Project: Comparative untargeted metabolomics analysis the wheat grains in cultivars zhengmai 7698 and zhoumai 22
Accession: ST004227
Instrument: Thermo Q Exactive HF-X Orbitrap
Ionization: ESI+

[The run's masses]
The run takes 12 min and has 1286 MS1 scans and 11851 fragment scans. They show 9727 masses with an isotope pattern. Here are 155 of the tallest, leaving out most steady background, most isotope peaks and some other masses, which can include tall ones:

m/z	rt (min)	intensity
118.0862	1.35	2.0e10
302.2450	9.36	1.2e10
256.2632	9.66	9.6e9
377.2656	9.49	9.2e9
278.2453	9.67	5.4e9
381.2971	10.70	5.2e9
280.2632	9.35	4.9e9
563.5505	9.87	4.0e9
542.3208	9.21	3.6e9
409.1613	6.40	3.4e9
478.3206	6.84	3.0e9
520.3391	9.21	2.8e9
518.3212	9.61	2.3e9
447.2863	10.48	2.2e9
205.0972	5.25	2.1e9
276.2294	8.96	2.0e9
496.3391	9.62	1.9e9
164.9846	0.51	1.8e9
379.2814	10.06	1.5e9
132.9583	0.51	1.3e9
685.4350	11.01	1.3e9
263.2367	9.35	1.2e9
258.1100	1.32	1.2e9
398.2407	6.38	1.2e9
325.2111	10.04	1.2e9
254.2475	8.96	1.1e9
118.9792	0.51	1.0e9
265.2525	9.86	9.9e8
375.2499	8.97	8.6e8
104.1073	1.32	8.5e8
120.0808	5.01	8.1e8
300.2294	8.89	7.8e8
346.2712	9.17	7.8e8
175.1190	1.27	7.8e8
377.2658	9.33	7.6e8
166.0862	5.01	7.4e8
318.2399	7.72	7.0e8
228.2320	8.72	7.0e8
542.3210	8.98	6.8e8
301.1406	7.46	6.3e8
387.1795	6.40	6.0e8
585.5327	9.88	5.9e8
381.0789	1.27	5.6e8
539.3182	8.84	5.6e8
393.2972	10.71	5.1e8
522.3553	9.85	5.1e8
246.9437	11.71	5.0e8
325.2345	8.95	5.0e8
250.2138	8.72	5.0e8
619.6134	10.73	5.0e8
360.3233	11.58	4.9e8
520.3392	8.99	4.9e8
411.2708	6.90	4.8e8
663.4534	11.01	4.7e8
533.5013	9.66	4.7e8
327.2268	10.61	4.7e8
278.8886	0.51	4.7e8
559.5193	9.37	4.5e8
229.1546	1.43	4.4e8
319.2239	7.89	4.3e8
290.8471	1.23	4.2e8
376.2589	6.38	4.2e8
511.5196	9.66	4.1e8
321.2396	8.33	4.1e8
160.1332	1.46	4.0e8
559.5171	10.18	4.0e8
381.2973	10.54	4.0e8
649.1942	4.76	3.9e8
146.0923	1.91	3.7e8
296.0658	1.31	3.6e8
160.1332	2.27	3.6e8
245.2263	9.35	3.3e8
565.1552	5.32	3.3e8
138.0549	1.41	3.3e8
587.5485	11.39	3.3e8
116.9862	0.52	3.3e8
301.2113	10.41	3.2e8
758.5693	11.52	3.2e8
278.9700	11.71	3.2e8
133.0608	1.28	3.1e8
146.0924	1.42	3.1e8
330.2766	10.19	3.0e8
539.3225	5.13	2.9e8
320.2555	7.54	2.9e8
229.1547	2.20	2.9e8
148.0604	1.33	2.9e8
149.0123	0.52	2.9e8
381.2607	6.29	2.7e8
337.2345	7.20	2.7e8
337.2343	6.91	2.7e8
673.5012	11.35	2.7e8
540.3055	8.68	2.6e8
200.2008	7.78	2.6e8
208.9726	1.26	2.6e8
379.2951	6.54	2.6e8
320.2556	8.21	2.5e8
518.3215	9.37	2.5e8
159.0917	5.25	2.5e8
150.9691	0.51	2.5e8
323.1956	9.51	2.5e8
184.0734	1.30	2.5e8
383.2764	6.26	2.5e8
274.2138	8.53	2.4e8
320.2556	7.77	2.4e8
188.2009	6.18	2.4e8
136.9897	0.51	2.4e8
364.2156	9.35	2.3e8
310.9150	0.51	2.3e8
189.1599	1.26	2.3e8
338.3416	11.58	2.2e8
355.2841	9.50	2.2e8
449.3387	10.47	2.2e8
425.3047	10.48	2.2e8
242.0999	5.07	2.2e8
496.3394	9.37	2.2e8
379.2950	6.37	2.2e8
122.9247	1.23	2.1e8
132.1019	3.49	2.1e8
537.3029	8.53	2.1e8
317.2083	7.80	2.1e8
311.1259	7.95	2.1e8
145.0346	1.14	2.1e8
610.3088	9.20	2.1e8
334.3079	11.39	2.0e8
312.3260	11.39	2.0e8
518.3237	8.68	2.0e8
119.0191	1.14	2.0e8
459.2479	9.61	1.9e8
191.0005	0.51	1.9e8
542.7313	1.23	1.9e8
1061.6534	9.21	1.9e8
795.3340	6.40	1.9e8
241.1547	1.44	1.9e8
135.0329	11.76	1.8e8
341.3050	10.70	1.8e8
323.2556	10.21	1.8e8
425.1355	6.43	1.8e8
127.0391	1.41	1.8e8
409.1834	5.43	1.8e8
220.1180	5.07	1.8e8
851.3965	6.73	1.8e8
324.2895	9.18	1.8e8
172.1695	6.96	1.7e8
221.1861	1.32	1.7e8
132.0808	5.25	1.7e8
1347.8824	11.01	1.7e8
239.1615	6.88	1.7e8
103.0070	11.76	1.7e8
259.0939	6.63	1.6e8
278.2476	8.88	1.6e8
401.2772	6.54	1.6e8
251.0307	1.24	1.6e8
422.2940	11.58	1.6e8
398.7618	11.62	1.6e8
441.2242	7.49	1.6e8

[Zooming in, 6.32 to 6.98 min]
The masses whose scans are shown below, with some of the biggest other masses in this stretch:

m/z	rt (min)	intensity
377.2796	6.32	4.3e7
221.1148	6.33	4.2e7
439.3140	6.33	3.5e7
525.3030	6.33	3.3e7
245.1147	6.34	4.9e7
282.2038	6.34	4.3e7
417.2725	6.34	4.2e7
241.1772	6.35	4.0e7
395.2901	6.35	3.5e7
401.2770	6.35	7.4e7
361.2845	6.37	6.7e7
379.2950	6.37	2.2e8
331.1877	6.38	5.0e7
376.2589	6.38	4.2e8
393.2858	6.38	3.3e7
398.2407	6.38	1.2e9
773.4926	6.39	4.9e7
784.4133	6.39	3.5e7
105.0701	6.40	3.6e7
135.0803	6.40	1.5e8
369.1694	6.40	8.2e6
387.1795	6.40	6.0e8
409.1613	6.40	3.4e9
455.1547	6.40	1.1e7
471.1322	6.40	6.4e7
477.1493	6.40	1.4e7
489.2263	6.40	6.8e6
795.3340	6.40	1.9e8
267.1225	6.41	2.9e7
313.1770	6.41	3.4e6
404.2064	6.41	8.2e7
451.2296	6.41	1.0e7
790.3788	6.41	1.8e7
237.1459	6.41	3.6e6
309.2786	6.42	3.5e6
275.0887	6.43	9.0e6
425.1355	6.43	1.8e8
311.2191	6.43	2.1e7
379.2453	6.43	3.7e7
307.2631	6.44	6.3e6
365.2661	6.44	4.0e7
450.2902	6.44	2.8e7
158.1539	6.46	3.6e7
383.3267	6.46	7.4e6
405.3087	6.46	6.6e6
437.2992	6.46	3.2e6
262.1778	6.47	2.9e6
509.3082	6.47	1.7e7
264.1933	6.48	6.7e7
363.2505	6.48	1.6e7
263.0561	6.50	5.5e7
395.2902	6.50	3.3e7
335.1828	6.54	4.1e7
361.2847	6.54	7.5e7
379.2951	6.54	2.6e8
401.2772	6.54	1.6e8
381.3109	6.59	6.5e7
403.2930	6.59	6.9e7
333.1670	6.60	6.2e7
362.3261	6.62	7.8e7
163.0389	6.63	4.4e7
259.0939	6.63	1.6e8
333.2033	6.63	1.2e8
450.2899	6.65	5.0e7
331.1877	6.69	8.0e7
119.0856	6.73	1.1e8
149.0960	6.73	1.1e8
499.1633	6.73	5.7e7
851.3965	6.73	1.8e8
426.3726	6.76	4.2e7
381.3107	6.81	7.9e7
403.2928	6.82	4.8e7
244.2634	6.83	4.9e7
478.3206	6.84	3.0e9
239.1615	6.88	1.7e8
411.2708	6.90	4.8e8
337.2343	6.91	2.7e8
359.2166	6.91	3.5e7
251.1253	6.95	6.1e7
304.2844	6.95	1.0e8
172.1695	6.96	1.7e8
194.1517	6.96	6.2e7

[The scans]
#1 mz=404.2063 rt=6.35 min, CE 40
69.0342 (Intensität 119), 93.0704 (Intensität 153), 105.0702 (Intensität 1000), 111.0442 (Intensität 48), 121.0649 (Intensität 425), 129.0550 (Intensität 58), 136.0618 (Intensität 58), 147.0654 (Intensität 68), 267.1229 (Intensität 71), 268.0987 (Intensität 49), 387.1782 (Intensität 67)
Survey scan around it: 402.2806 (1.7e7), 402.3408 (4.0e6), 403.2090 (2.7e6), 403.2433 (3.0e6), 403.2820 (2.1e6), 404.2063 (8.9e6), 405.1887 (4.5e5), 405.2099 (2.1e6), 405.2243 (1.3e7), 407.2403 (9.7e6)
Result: Composition C22H30NO6+; not identified further. Confidence 1.00.

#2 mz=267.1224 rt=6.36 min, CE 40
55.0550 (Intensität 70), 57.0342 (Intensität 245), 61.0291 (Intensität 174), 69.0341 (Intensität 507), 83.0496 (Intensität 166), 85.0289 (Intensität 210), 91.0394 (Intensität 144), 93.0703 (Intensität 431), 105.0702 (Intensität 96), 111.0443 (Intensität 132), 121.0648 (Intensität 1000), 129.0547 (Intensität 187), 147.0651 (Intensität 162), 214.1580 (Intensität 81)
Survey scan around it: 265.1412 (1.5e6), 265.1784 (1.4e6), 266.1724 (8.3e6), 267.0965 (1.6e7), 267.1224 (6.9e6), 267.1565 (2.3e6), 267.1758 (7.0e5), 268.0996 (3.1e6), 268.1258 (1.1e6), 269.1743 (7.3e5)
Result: Composition C14H19O5+; not identified further. Confidence 1.00.
Candidates for C14H20O6 [M+H-H2O]+, with the chance of each: Cc1ccc(C2OC(CO)C(O)C(C(O)CO)O2)cc1 (0.06) | Cc1ccc(C2OCC(O)C(C(O)C(O)CO)O2)cc1 (0.06) | none of these (0.88)

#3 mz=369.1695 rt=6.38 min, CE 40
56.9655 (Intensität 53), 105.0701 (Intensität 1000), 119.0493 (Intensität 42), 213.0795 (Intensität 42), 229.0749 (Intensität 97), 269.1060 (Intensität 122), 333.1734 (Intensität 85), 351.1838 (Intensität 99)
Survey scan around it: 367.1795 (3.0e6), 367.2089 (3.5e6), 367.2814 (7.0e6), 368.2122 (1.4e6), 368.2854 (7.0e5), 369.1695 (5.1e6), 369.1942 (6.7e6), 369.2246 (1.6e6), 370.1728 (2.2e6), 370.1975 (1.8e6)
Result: Composition C22H25O5+; not identified further. Another ion of the same compound would help confirm this. Confidence 0.91.

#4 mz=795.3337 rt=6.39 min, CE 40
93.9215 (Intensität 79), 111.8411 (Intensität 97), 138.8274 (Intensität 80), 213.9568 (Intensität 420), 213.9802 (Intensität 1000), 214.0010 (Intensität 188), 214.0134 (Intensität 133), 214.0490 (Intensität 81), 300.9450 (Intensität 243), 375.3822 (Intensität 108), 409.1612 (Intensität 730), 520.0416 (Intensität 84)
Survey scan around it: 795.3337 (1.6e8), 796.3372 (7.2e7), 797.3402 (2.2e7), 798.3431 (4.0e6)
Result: Comes out with scan 1, and the two masses fit one molecule, C22H26O6, as [M+NH4]+ there and [2M+Na]+ here. The ion is then C44H52NaO12+.

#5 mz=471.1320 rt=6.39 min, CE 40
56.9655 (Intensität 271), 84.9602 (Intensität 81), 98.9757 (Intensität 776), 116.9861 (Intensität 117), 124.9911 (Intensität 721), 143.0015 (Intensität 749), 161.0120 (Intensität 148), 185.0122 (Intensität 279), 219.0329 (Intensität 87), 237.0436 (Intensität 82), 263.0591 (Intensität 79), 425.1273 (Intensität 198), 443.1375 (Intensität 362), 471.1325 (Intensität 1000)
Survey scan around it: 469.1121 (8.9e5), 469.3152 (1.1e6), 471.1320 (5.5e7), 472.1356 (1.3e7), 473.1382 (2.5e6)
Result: Precursor loses CO to 443.1375, CH2O2 to 425.1273.

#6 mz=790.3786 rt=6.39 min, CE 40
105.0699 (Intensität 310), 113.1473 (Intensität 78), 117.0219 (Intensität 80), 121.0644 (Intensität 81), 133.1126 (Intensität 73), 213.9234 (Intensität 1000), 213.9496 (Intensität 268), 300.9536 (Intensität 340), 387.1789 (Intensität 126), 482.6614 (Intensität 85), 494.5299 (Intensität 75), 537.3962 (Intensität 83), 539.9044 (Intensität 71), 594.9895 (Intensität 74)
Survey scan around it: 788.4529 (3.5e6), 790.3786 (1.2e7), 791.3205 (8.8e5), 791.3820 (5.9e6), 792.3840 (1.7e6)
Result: Appears at about the same time as scan 1, and together they fit one molecule, C22H26O6, as [M+NH4]+ there and [2M+NH4]+ here. That would make the ion C44H56NO12+.

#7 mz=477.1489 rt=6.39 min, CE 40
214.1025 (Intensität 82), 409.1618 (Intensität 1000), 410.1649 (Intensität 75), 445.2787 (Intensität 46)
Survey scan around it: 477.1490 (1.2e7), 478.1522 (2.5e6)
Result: Formula candidates: C23H26FN2O6S+ 0.23.

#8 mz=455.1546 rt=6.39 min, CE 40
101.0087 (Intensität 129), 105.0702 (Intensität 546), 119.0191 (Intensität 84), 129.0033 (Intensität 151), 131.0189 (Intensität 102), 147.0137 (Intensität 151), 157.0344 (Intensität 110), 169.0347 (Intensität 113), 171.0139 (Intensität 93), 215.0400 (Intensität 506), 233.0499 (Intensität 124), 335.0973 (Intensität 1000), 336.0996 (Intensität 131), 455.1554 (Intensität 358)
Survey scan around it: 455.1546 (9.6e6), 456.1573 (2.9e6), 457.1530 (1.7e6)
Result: Small ions: 105.0702 C8H9+.

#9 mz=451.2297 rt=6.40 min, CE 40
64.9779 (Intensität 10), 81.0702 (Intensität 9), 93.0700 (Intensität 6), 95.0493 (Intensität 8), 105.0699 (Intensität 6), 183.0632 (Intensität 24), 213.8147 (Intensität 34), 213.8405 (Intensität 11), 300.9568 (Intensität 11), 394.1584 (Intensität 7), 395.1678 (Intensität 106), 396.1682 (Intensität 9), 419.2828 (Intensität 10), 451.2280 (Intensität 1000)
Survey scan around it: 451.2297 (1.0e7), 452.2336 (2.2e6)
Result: Precursor loses C4H8 to 395.1678. Small ions: 105.0699 C8H9+, 95.0493 C6H7O+, 93.0700 C7H9+, 81.0702 C6H9+.

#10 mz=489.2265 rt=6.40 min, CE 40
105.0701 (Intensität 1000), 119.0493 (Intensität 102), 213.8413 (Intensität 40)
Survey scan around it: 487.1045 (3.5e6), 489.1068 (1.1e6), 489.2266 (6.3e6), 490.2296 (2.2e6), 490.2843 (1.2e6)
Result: Small ions: 105.0701 C8H9+. Formula candidates: C22H37N2O8S+ 0.13.

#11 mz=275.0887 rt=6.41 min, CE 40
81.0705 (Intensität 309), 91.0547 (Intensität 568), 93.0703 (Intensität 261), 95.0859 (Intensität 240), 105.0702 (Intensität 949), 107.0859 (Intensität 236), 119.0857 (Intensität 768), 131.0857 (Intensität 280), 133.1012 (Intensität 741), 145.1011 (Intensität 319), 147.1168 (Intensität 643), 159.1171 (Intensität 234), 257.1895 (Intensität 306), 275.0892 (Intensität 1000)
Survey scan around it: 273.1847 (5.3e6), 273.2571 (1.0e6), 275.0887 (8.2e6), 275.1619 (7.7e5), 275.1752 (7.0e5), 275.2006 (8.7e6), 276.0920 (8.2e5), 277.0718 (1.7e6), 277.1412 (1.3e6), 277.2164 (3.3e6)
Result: Likely formula C13H16O5 ([M+Na]+, ion C13H16NaO5+). Confidence 0.75. The spectrum may be mixed.

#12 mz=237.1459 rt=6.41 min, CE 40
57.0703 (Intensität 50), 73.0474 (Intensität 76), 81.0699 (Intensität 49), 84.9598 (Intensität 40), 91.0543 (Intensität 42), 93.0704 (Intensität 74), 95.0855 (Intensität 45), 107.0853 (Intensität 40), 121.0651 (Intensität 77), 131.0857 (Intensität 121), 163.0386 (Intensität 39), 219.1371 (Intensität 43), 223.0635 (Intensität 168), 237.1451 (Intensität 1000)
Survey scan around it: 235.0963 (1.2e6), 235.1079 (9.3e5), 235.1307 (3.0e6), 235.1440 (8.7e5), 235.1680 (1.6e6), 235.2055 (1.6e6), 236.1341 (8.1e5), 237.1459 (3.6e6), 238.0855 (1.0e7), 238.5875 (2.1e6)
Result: Precursor loses H2O to 219.1371. Small ions: 95.0855 C7H11+, 81.0699 C6H9+, 57.0703 C4H9+.

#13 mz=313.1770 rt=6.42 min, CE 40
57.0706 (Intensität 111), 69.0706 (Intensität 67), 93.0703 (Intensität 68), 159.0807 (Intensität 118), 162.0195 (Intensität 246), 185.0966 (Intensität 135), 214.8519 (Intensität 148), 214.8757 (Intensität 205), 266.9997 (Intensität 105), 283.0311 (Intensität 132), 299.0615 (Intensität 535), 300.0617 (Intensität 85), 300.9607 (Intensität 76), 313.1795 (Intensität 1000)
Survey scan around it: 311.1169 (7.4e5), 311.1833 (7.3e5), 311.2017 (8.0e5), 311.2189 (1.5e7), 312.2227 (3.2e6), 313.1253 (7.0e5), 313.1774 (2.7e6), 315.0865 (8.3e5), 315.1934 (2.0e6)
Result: Likely siloxane background ion. A better scan would help confirm this. Confidence 0.93.

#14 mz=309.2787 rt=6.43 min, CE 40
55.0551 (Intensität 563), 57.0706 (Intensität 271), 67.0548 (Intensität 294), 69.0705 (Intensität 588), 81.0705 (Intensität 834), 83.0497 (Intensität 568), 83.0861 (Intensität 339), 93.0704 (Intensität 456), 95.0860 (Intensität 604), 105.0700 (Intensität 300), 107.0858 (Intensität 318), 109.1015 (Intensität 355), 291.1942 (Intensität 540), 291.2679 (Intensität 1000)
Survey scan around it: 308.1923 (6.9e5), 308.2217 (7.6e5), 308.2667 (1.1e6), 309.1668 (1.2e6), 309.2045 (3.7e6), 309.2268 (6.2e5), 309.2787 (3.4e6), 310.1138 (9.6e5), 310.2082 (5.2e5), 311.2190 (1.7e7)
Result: Composition C20H37O2+; not identified further. Confidence 1.00.

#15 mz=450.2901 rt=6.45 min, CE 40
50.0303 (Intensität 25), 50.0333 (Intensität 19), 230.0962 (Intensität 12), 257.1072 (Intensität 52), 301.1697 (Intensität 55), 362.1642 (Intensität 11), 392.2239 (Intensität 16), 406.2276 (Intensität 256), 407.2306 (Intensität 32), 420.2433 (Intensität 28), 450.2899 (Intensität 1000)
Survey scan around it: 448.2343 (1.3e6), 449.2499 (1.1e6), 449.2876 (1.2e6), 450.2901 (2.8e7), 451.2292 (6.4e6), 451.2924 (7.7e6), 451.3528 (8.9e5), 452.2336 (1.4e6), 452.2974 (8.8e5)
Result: Best ion formula, uncertain: C31H36N3+. Confidence 0.85.

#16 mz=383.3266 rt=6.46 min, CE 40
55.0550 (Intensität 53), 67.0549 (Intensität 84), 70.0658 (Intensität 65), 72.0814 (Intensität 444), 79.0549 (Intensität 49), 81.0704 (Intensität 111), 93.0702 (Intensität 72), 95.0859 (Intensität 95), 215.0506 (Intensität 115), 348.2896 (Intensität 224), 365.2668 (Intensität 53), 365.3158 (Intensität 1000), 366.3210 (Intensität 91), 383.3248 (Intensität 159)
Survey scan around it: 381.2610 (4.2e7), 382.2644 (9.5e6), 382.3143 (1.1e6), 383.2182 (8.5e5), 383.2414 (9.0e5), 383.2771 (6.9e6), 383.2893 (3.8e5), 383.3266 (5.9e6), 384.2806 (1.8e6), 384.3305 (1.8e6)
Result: Likely formula C22H42N2O3 ([M+H]+, ion C22H43N2O3+). Confidence 0.97.

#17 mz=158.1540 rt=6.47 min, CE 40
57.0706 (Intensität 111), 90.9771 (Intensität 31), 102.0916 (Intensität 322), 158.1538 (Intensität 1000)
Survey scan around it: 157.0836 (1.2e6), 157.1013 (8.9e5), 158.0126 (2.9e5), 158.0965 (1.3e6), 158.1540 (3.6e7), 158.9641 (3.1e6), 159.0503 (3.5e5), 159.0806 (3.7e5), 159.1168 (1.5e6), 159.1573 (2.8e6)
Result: Likely formula C9H19NO ([M+H]+, ion C9H20NO+). Confidence 0.98.

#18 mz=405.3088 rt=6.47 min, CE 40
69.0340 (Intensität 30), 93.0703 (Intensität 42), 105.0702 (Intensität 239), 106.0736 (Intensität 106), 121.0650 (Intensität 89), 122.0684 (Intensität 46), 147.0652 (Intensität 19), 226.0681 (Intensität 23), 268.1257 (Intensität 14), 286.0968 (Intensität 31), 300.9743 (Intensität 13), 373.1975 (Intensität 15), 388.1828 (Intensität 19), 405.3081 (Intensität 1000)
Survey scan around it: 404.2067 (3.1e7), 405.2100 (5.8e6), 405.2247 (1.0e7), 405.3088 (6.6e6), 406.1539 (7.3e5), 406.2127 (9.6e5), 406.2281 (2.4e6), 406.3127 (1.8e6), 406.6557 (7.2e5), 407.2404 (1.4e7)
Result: Appears at about the same time as scan 16, and the two masses fit one molecule, C22H42N2O3, as [M+H]+ there and [M+Na]+ here. The ion is then C22H42N2NaO3+.

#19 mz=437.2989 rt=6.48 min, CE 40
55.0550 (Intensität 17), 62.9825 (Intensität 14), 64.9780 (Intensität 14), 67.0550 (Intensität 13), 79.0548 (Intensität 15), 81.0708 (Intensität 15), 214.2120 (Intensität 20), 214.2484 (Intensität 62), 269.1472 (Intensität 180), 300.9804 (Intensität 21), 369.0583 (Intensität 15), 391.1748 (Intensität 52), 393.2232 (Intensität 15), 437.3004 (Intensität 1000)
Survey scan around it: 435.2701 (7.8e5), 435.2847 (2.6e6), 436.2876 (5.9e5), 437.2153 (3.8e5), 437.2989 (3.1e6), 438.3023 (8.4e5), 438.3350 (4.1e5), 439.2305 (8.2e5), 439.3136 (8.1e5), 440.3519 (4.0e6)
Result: Best ion formula, uncertain: C22H42N2NaO5+. Another ion of the same compound would help confirm this. Confidence 0.65.

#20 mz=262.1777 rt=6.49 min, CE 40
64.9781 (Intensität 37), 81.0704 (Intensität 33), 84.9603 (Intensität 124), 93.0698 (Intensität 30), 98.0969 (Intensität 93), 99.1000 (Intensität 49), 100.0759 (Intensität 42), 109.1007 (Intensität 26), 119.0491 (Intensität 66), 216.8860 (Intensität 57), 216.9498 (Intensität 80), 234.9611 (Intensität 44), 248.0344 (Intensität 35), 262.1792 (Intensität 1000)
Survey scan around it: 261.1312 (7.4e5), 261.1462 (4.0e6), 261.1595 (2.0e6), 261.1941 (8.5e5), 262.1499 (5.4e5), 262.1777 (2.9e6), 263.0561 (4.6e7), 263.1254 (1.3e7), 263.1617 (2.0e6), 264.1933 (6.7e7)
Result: Small ions: 100.0759 C5H10NO+, 98.0969 C6H12N+, 93.0698 C7H9+, 81.0704 C6H9+.

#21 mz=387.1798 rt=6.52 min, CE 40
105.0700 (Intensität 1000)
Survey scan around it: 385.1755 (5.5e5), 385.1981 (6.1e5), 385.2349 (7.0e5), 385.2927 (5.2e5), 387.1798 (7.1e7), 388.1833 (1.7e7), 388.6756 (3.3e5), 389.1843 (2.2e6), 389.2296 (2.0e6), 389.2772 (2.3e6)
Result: Appears at about the same time as scan 1, and the two masses fit one molecule, C22H26O6, as [M+NH4]+ there and [M+H]+ here. [M+H]+ of C22H26O6; best candidate, uncertain: Cc1ccc(C2OC3COC(c4ccc(C)cc4)OC3C(C(O)CO)O2)cc1. Confidence 0.59.
Candidates for C22H26O6 [M+H]+, with the chance of each: Cc1ccc(C2OC3COC(c4ccc(C)cc4)OC3C(C(O)CO)O2)cc1 (0.59) | none of these (0.41)

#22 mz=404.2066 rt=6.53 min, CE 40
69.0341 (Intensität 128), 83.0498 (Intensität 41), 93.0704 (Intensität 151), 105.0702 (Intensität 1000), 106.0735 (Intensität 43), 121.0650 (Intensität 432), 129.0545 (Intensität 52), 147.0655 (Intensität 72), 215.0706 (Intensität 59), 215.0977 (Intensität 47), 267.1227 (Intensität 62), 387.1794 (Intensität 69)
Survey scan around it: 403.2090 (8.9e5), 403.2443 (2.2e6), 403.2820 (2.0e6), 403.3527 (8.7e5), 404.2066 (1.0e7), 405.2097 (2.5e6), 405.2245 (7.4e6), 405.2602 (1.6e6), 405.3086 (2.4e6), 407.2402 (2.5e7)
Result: Comes out with scan 21, and the two masses fit one molecule, C22H26O6, as [M+H]+ there and [M+NH4]+ here. So this ion is probably C22H30NO6+.
Candidates for C22H26O6 [M+NH4]+, with the chance of each: Cc1ccc(C2OC3COC(c4ccc(C)cc4)OC3C(C(O)CO)O2)cc1 (0.47) | Cc1ccc(C2OCC(C(O)C(O)C3COC(c4ccc(C)cc4)O3)O2)cc1 (0.09) | Cc1ccccc1C1OC2COC(c3ccccc3C)OC2C(C(O)CO)O1 (0.04) | Cc1ccc(C2OCC(C3OC(c4ccc(C)cc4)OC3C(O)CO)O2)cc1 (0.03) | none of these (0.37)

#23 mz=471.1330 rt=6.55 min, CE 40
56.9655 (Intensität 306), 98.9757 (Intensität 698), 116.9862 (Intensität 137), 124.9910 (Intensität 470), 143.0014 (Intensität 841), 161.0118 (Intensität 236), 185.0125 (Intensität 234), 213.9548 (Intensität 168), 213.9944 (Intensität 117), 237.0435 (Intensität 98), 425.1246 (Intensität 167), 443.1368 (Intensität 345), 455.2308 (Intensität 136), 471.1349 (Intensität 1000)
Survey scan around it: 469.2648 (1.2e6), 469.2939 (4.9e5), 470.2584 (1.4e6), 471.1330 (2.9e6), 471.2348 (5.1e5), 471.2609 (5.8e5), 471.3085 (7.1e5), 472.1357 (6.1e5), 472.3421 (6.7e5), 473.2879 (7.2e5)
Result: Formula candidates: C23H26F2KN2O2S+ 0.15.

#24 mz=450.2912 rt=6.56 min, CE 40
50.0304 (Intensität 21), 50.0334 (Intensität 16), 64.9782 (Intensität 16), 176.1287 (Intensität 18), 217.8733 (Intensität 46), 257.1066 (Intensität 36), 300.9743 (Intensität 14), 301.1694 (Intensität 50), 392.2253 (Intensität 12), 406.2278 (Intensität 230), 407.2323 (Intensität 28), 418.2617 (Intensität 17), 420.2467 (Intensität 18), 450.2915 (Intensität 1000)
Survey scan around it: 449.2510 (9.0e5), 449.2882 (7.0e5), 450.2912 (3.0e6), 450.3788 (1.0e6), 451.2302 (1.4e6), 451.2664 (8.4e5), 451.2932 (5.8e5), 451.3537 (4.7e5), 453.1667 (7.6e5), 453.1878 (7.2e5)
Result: Composition C31H36N3+; not identified further. Confidence 0.91. Likely class: Benzene and substituted derivatives. A better scan would help confirm this.

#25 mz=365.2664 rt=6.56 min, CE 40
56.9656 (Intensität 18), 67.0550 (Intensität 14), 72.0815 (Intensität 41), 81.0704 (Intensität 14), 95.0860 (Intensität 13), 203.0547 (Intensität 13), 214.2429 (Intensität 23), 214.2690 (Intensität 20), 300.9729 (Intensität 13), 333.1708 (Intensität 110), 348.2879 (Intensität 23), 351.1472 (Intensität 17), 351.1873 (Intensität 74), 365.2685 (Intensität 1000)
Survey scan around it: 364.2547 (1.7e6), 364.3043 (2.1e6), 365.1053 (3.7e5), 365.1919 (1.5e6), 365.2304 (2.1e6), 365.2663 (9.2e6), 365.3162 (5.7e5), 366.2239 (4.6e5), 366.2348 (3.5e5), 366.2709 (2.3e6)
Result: Small ions: 95.0860 C7H11+, 81.0704 C6H9+, 72.0815 C4H10N+, 67.0550 C5H7+.

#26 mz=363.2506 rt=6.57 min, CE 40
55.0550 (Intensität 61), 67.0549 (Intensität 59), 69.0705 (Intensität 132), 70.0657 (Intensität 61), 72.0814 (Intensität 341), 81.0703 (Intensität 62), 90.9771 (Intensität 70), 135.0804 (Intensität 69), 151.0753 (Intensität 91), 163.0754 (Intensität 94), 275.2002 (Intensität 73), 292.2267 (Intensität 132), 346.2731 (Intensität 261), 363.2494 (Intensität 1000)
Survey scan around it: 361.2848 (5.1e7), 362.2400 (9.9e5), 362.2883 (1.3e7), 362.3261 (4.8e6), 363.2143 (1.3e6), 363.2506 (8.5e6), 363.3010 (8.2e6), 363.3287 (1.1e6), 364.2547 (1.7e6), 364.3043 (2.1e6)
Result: Small ions: 81.0703 C6H9+, 72.0814 C4H10N+, 70.0657 C4H8N+, 69.0705 C5H9+, 55.0550 C4H7+. The spectrum may be mixed.

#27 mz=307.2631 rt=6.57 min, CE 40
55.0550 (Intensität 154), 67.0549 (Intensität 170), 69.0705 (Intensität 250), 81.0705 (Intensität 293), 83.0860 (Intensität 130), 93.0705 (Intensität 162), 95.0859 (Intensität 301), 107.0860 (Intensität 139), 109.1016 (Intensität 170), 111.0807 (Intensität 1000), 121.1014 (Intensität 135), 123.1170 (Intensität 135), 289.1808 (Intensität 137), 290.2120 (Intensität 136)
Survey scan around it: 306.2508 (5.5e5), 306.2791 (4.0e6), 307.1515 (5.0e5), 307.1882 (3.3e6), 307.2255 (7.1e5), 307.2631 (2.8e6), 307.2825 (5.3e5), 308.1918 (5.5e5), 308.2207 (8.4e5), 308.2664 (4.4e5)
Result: Composition C20H35O2+; not identified further. Confidence 1.00.

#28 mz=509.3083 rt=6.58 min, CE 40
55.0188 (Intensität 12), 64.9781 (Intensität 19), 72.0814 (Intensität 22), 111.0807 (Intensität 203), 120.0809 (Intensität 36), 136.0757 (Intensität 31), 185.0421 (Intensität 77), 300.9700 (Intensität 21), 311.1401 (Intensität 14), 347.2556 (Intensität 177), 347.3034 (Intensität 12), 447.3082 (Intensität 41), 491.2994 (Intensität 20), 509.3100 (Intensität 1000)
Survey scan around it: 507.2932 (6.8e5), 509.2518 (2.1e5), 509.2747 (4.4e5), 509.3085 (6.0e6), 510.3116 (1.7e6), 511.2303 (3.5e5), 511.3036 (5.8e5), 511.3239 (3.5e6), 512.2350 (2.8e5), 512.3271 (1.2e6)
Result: Precursor loses C6H10O5 to 347.2556. Small ions: 120.0809 C8H10N+, 111.0807 C7H11O+, 72.0814 C4H10N+.

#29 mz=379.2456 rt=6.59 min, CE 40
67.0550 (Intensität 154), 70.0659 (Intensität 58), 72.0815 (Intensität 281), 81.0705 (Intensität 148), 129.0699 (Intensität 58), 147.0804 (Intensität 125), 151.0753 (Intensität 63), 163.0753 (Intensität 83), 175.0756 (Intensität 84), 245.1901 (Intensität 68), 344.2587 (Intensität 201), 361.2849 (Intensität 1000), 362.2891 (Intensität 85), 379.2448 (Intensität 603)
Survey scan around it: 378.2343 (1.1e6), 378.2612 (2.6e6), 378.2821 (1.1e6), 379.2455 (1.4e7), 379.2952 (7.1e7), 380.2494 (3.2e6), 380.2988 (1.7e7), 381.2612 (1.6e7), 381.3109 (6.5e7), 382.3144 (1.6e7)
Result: Best ion formula, uncertain: C20H36NaO5+. Another ion of the same compound would help confirm this. The spectrum may be mixed.

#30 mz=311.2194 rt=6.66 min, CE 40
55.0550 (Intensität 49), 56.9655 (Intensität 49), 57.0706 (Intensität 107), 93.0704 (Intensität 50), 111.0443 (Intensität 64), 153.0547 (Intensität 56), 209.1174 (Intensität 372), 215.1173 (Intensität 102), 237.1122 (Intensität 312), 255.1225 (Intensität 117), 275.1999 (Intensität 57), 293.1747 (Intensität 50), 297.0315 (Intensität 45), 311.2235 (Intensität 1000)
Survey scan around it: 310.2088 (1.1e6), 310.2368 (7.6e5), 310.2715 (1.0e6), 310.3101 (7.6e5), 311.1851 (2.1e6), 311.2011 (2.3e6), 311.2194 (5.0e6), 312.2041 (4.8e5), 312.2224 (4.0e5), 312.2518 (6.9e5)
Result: Precursor loses 2 H2O to 275.1999. Small ions: 111.0443 C6H7O2+, 93.0704 C7H9+, 57.0706 C4H9+, 55.0550 C4H7+.

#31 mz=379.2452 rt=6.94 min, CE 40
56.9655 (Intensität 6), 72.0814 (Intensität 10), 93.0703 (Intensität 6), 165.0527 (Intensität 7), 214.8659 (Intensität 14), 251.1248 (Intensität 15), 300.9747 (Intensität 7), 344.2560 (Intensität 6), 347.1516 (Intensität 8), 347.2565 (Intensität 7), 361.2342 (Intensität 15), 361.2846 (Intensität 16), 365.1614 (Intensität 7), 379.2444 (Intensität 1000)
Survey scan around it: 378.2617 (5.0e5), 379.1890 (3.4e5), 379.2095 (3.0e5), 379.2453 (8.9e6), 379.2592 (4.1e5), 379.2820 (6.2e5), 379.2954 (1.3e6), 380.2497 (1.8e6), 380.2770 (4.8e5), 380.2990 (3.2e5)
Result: Best ion formula, uncertain: C20H36NaO5+. A better scan would help confirm this.

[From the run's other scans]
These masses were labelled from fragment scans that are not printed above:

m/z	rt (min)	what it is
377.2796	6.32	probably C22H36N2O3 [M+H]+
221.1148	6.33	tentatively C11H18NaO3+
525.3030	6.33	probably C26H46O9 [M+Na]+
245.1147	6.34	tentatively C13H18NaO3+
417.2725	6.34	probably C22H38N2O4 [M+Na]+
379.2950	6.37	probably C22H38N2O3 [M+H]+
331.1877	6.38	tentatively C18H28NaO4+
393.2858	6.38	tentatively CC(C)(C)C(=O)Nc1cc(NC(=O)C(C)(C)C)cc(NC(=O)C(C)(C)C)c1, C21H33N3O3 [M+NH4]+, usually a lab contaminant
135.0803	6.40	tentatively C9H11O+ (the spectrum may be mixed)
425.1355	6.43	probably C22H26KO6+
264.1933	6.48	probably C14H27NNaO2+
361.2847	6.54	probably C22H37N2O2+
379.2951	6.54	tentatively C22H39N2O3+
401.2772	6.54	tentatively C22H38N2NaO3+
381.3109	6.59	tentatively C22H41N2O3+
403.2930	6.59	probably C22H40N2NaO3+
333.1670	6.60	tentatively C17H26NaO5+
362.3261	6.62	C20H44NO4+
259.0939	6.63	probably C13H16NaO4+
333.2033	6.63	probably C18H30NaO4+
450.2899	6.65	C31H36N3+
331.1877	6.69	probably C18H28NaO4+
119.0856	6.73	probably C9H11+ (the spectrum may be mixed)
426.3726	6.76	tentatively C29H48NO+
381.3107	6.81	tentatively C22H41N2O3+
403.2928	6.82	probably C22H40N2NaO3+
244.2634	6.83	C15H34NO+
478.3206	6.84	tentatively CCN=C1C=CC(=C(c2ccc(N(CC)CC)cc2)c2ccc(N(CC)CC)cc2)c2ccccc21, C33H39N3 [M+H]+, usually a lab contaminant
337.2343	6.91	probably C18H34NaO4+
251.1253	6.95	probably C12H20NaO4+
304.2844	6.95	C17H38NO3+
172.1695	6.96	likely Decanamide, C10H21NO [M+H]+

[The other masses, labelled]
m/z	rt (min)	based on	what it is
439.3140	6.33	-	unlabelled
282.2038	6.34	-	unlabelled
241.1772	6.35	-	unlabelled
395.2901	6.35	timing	probably [M+H]+ of the molecule that gives 417.2725 (C22H38N2O4)
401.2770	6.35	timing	probably [M+Na]+ of the molecule that gives 379.2950 (C22H38N2O3)
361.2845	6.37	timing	probably [M+H-H2O]+ of the molecule that gives 379.2950 (C22H38N2O3)
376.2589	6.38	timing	probably [M+H]+ of the molecule that gives 393.2858 (C21H33N3O3), usually a lab contaminant
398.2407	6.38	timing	probably [M+Na]+ of the molecule that gives 393.2858 (C21H33N3O3), usually a lab contaminant
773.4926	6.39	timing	probably [2M+Na]+ of the molecule that gives 393.2858 (C21H33N3O3), usually a lab contaminant
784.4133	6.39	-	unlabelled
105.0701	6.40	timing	probably an in-source fragment of the molecule that gives 387.1795 (C22H26O6)
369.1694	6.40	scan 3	probably C22H25O5+
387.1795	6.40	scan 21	tentatively Cc1ccc(C2OC3COC(c4ccc(C)cc4)OC3C(C(O)CO)O2)cc1, C22H26O6 [M+H]+
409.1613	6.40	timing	probably [M+Na]+ of the molecule that gives 387.1795 (C22H26O6)
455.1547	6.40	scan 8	unlabelled
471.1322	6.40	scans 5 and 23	unlabelled
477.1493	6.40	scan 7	unlabelled
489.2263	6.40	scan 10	unlabelled
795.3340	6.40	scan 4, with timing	probably [2M+Na]+ of the molecule that gives 387.1795 (C22H26O6)
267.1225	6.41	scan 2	C14H19O5+
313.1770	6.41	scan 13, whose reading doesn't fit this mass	unlabelled
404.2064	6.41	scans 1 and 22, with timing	probably [M+NH4]+ of the molecule that gives 387.1795 (C22H26O6)
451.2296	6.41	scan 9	unlabelled
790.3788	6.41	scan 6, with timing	probably [2M+NH4]+ of the molecule that gives 387.1795 (C22H26O6)
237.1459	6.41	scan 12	unlabelled
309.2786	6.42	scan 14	C20H37O2+
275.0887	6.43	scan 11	probably C13H16O5 [M+Na]+ (the spectrum may be mixed)
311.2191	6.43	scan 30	unlabelled
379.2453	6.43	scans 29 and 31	tentatively C20H36NaO5+ (the spectrum may be mixed)
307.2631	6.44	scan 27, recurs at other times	C20H35O2+ (perhaps background, or a peak's tail)
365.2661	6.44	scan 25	unlabelled
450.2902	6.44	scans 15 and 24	tentatively C31H36N3+
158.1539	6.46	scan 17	probably C9H19NO [M+H]+
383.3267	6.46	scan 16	probably C22H42N2O3 [M+H]+
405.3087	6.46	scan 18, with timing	probably [M+Na]+ of the molecule that gives 383.3267 (C22H42N2O3)
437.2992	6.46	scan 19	tentatively C22H42N2NaO5+
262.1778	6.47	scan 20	unlabelled
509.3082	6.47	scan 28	unlabelled
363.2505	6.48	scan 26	unlabelled
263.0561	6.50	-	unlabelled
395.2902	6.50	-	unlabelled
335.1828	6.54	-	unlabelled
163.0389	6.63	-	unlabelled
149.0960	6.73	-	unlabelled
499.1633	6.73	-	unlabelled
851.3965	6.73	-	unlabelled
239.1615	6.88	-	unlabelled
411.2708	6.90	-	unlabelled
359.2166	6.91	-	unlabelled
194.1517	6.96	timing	probably [M+Na]+ of the molecule that gives 172.1695 (likely Decanamide)

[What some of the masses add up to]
- At 6.34 min, 2 masses probably come from one molecule, C22H38N2O4: 417.2725 [M+Na]+ and 395.2901 [M+H]+.
- At 6.37 min, 3 masses probably come from one molecule, C22H38N2O3: 379.2950 [M+H]+, 401.2770 [M+Na]+ and 361.2845 [M+H-H2O]+.
- At 6.38 min, 4 masses probably come from one molecule, tentatively CC(C)(C)C(=O)Nc1cc(NC(=O)C(C)(C)C)cc(NC(=O)C(C)(C)C)c1 (C21H33N3O3), usually a lab contaminant: 393.2858 [M+NH4]+, 376.2589 [M+H]+, 398.2407 [M+Na]+ and 773.4926 [2M+Na]+.
- At 6.40 min, 6 masses probably come from one molecule, tentatively Cc1ccc(C2OC3COC(c4ccc(C)cc4)OC3C(C(O)CO)O2)cc1 (C22H26O6): 387.1795 [M+H]+, 409.1613 [M+Na]+, 404.2064 [M+NH4]+, 795.3340 [2M+Na]+, 790.3788 [2M+NH4]+ and 105.0701 fragment.
- At 6.46 min, 2 masses probably come from one molecule, C22H42N2O3: 383.3267 [M+H]+ and 405.3087 [M+Na]+.
- At 6.96 min, 2 masses probably come from one molecule, likely Decanamide (C10H21NO): 172.1695 [M+H]+ and 194.1517 [M+Na]+.